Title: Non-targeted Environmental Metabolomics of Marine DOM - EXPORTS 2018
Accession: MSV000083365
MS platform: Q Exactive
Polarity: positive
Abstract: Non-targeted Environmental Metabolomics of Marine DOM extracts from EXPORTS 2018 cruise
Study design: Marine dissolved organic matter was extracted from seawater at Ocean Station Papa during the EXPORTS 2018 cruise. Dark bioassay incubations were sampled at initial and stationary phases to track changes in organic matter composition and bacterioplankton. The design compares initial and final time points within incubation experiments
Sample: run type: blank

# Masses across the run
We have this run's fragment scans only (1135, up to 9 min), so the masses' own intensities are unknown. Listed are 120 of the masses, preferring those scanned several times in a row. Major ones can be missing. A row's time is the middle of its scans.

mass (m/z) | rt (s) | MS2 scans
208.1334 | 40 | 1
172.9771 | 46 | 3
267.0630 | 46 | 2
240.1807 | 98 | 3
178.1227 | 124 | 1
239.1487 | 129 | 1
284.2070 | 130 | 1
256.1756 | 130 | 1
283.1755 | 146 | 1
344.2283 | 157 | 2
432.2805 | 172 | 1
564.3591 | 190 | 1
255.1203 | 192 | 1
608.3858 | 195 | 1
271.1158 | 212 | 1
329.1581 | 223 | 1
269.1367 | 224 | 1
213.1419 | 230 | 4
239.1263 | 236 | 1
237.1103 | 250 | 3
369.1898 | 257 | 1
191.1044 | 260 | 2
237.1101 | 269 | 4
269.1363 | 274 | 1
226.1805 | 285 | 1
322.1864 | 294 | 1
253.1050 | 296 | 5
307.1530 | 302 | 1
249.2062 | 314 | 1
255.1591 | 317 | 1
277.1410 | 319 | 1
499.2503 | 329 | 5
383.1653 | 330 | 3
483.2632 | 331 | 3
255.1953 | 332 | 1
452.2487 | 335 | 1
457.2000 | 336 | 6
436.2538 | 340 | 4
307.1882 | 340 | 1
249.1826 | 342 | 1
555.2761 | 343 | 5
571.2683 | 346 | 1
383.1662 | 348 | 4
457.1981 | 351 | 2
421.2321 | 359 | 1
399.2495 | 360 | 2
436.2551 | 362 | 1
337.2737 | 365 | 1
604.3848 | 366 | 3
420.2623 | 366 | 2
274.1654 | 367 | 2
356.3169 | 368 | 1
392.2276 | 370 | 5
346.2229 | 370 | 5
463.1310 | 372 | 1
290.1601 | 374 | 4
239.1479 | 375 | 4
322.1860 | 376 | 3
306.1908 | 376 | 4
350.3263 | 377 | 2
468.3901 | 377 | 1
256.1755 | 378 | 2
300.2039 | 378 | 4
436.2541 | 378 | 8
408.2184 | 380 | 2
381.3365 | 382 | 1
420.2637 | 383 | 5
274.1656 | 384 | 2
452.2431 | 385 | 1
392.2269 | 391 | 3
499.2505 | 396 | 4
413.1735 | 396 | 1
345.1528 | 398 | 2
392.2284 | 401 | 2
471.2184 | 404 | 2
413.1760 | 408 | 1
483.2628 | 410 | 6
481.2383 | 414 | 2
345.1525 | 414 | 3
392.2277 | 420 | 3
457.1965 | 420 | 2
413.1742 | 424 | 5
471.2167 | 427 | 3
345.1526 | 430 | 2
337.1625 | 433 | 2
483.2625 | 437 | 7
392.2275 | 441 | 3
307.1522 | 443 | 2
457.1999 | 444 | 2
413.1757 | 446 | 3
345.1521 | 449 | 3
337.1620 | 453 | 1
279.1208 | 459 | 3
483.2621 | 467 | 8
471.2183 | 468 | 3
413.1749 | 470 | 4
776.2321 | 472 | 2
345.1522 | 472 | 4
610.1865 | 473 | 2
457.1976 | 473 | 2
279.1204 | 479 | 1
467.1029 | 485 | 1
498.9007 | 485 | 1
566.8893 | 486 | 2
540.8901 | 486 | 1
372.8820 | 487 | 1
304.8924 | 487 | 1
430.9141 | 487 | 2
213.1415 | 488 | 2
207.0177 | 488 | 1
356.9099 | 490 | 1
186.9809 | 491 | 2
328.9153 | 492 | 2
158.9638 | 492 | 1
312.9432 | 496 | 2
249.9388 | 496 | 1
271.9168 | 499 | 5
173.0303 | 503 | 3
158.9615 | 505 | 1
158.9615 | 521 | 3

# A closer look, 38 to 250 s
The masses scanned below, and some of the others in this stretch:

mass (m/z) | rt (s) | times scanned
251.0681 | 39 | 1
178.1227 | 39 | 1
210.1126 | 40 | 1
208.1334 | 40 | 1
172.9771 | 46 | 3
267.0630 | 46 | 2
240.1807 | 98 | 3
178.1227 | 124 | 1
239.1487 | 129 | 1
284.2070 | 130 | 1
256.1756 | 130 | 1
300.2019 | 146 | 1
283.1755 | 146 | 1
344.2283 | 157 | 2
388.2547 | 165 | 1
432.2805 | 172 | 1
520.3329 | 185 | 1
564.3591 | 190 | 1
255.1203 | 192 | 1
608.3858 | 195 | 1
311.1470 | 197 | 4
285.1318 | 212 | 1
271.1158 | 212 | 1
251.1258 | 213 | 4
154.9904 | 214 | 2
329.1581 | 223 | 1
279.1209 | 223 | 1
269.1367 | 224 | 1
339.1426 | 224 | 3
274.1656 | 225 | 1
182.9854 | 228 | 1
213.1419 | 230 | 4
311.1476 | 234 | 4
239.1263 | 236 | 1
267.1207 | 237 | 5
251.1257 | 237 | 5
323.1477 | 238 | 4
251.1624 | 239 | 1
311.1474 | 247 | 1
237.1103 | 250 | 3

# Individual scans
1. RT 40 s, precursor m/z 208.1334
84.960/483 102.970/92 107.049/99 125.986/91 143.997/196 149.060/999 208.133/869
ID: The ion is C12H18NO2+. Confidence 1.00.
Ranked candidates for C12H17NO2 [M]+: Phenylalanine betaine, C[N+](C)(C)C(Cc1ccccc1)C(=O)[O-] (0.12); something else (0.88)
Assigned peaks: m/z 107.049 C7H7O+; m/z 149.060 C9H9O2+; m/z 208.133 C12H18NO2+ (precursor)

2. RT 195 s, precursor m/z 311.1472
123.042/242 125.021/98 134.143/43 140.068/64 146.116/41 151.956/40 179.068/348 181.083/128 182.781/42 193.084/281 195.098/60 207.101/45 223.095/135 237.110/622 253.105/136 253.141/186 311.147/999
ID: Likely formula C14H24O6 ([M+Na]+, ion C14H24NaO6+). Confidence 0.95.
Assigned peaks: m/z 125.021 C4H6NaO3+; m/z 207.101 C12H15O3+; m/z 223.095 C10H16NaO4+; m/z 253.105 C11H18NaO5+; m/z 253.141 C12H22NaO4+; m/z 311.147 C14H24NaO6+ (precursor)

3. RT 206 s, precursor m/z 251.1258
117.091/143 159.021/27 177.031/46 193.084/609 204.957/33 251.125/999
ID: Likely formula C12H20O4 ([M+Na]+, ion C12H20NaO4+). Confidence 0.71.
Assigned peaks: m/z 117.091 C6H13O2+; m/z 251.125 C12H20NaO4+ (precursor)

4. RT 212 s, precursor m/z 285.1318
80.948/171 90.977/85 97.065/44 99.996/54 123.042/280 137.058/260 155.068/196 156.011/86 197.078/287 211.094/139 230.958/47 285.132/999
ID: Ion formula probably C12H22NaO6+. Confidence 0.83.
Assigned peaks: m/z 97.065 C6H9O+; m/z 155.068 C6H12NaO3+; m/z 197.078 C8H14NaO4+; m/z 211.094 C9H16NaO4+; m/z 285.132 C12H22NaO6+ (precursor)

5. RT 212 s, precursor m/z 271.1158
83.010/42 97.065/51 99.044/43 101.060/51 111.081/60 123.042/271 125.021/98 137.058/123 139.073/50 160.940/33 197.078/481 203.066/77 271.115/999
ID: Ion formula probably C11H20NaO6+. Confidence 0.52.
Assigned peaks: m/z 83.010 C2H4NaO2+; m/z 97.065 C6H9O+; m/z 99.044 C5H7O2+; m/z 101.060 C5H9O2+; m/z 111.081 C7H11O+; m/z 125.021 C4H6NaO3+; m/z 139.073 C6H12NaO2+; m/z 197.078 C8H14NaO4+; m/z 271.115 C11H20NaO6+ (precursor)

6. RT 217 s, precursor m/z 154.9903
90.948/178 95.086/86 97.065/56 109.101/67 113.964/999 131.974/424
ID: Likely iron adduct ion: FeC4H7N2O+. Confidence 0.92.

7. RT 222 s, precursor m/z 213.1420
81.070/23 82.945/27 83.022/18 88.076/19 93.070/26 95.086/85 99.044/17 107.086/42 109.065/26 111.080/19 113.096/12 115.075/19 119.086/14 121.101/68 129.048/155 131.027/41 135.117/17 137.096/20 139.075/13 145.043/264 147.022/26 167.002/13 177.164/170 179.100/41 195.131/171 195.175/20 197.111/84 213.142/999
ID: Mass differences fit H2O to 195.131. Small ions: 135.117 C10H15+, 121.101 C9H13+, 107.086 C8H11+, 95.086 C7H11+, 93.070 C7H9+, 81.070 C6H9+. Formula: undetermined. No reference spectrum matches.

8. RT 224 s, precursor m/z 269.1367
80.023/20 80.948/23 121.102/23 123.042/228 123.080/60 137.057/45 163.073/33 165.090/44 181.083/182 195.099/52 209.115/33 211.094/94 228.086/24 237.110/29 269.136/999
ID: Likely formula C12H22O5 ([M+Na]+, ion C12H22NaO5+). Confidence 0.88.
Assigned peaks: m/z 121.102 C9H13+; m/z 163.073 C8H12NaO2+; m/z 165.090 C10H13O2+; m/z 209.115 C10H18NaO3+; m/z 211.094 C9H16NaO4+; m/z 269.136 C12H22NaO5+ (precursor)

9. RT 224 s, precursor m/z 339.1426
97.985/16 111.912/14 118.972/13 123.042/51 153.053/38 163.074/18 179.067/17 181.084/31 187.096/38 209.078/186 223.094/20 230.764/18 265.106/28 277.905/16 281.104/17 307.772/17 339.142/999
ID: Likely formula C15H24O7 ([M+Na]+, ion C15H24NaO7+). Confidence 0.90.
Assigned peaks: m/z 153.053 C6H10NaO3+; m/z 163.074 C8H12NaO2+; m/z 187.096 C9H15O4+; m/z 209.078 C9H14NaO4+; m/z 223.094 C10H16NaO4+; m/z 265.106 C14H17O5+; m/z 339.142 C15H24NaO7+ (precursor)

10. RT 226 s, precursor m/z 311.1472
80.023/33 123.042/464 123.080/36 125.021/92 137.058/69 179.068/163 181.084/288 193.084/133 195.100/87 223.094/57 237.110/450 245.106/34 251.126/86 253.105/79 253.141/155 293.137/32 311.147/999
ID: Likely formula C14H24O6 ([M+Na]+, ion C14H24NaO6+). Confidence 0.85.
Assigned peaks: m/z 125.021 C4H6NaO3+; m/z 223.094 C10H16NaO4+; m/z 251.126 C12H20NaO4+; m/z 253.105 C11H18NaO5+; m/z 253.141 C12H22NaO4+; m/z 293.137 C14H22NaO5+; m/z 311.147 C14H24NaO6+ (precursor)

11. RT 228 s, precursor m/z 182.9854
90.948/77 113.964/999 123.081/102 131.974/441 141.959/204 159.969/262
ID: Likely inorganic or metal-containing ion. Confidence 0.80.

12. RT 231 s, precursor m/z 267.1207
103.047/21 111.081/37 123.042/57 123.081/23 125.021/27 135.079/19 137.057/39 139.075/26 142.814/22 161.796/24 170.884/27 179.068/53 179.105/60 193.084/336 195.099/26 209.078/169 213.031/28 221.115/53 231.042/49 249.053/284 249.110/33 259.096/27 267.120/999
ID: Likely formula C12H20O5 ([M+Na]+, ion C12H20NaO5+). Confidence 0.73.
Assigned peaks: m/z 111.081 C7H11O+; m/z 125.021 C4H6NaO3+; m/z 139.075 C8H11O2+; m/z 179.105 C9H16NaO2+; m/z 209.078 C9H14NaO4+; m/z 221.115 C11H18NaO3+; m/z 249.110 C12H18NaO4+; m/z 267.120 C12H20NaO5+ (precursor)

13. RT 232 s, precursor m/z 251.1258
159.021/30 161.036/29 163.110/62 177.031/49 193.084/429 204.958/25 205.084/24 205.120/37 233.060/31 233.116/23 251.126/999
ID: Likely formula C12H20O4 ([M+Na]+, ion C12H20NaO4+). Confidence 0.70.
Assigned peaks: m/z 163.110 C9H16NaO+; m/z 205.084 C10H14NaO3+; m/z 205.120 C11H18NaO2+; m/z 233.116 C12H18NaO3+; m/z 251.126 C12H20NaO4+ (precursor)

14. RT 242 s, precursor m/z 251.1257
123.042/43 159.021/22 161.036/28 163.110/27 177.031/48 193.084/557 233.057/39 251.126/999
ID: Likely formula C12H20O4 ([M+Na]+, ion C12H20NaO4+). Confidence 0.72.
Assigned peaks: m/z 163.110 C9H16NaO+; m/z 251.126 C12H20NaO4+ (precursor)

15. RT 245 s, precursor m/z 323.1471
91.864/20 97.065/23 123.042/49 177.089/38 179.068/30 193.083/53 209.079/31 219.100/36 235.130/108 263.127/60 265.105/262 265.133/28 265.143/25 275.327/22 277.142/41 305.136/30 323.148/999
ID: Likely formula C15H24O6 ([M+Na]+, ion C15H24NaO6+). Confidence 0.85.
Assigned peaks: m/z 97.065 C6H9O+; m/z 177.089 C9H14NaO2+; m/z 209.079 C9H14NaO4+; m/z 265.105 C12H18NaO5+; m/z 277.142 C14H22NaO4+; m/z 305.136 C15H22NaO5+; m/z 323.148 C15H24NaO6+ (precursor)

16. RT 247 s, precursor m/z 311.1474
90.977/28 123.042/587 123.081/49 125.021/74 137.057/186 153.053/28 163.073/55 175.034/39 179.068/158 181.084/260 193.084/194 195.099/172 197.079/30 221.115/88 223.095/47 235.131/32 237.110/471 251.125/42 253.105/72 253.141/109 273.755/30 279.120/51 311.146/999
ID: Likely formula C14H24O6 ([M+Na]+, ion C14H24NaO6+). Confidence 0.85.
Assigned peaks: m/z 125.021 C4H6NaO3+; m/z 153.053 C6H10NaO3+; m/z 163.073 C8H12NaO2+; m/z 197.079 C8H14NaO4+; m/z 221.115 C11H18NaO3+; m/z 223.095 C10H16NaO4+; m/z 235.131 C12H20NaO3+; m/z 251.125 C12H20NaO4+; m/z 253.105 C11H18NaO5+; m/z 253.141 C12H22NaO4+; m/z 279.120 C13H20NaO5+; m/z 311.146 C14H24NaO6+ (precursor)

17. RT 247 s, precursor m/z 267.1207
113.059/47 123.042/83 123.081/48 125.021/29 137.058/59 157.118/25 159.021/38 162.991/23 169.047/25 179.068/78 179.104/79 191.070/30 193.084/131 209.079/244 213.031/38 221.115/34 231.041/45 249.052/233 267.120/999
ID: Likely formula C12H20O5 ([M+Na]+, ion C12H20NaO5+). Confidence 0.75.
Assigned peaks: m/z 113.059 C6H9O2+; m/z 125.021 C4H6NaO3+; m/z 169.047 C6H10NaO4+; m/z 179.104 C9H16NaO2+; m/z 209.079 C9H14NaO4+; m/z 221.115 C11H18NaO3+; m/z 267.120 C12H20NaO5+ (precursor)

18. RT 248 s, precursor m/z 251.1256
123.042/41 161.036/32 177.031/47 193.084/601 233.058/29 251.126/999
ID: Likely formula C12H20O4 ([M+Na]+, ion C12H20NaO4+). Confidence 0.72.

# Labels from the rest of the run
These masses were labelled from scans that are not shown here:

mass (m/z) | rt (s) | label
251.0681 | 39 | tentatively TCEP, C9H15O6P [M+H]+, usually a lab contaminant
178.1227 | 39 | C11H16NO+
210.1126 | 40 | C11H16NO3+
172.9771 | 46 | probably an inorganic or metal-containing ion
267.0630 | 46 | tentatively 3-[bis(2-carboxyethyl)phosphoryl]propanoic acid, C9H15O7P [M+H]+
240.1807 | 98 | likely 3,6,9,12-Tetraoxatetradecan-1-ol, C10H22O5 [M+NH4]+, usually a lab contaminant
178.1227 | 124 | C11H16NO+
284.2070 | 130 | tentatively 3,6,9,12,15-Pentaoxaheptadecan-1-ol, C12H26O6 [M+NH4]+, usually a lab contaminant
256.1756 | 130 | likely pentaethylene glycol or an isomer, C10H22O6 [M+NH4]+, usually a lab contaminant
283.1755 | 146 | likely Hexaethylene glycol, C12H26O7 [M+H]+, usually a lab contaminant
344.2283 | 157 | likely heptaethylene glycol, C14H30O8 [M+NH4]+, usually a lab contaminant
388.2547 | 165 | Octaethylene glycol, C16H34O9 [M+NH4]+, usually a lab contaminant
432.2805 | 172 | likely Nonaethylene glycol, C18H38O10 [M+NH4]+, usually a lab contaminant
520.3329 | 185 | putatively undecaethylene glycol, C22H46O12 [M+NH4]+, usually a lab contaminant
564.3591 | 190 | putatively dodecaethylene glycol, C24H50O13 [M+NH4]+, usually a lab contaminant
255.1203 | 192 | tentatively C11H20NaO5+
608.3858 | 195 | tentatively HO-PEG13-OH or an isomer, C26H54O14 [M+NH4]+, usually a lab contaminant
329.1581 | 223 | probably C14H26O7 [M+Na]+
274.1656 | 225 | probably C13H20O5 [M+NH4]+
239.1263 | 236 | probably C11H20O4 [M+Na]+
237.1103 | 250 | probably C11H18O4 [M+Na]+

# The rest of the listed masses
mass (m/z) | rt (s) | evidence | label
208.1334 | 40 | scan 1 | C12H18NO2+
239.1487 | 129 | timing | probably [M+H]+ of the molecule that gives 256.1756 (likely pentaethylene glycol or an isomer), usually a lab contaminant
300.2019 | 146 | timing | probably [M+NH4]+ of the molecule that gives 283.1755 (likely Hexaethylene glycol), usually a lab contaminant
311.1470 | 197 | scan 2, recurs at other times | probably C14H24O6 [M+Na]+ (perhaps background, or a peak's tail)
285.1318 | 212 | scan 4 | tentatively C12H22NaO6+
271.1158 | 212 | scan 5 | tentatively C11H20NaO6+
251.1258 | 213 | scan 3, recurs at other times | probably C12H20O4 [M+Na]+ (perhaps background, or a peak's tail)
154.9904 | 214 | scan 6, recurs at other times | probably an iron adduct ion (perhaps background, or a peak's tail)
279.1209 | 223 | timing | probably [M+Na]+ of the molecule that gives 274.1656 (C13H20O5)
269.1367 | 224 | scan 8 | probably C12H22O5 [M+Na]+
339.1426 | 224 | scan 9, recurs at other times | probably C15H24O7 [M+Na]+ (perhaps background, or a peak's tail)
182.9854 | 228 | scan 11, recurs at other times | probably an inorganic or metal-containing ion (perhaps background, or a peak's tail)
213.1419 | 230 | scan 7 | unlabelled
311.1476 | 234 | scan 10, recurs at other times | probably C14H24O6 [M+Na]+ (perhaps background, or a peak's tail)
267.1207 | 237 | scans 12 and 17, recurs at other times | probably C12H20O5 [M+Na]+ (perhaps background, or a peak's tail)
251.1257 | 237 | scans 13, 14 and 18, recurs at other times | probably C12H20O4 [M+Na]+ (perhaps background, or a peak's tail)
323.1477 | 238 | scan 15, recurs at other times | probably C15H24O6 [M+Na]+ (perhaps background, or a peak's tail)
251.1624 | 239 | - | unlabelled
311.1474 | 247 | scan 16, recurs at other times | probably C14H24O6 [M+Na]+ (perhaps background, or a peak's tail)

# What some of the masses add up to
- At 130 s, 2 masses probably come from one molecule, likely pentaethylene glycol or an isomer (C10H22O6), usually a lab contaminant: 256.1756 [M+NH4]+ and 239.1487 [M+H]+.
- At 146 s, 2 masses probably come from one molecule, likely Hexaethylene glycol (C12H26O7), usually a lab contaminant: 283.1755 [M+H]+ and 300.2019 [M+NH4]+.
- At 225 s, 2 masses probably come from one molecule, C13H20O5: 274.1656 [M+NH4]+ and 279.1209 [M+Na]+.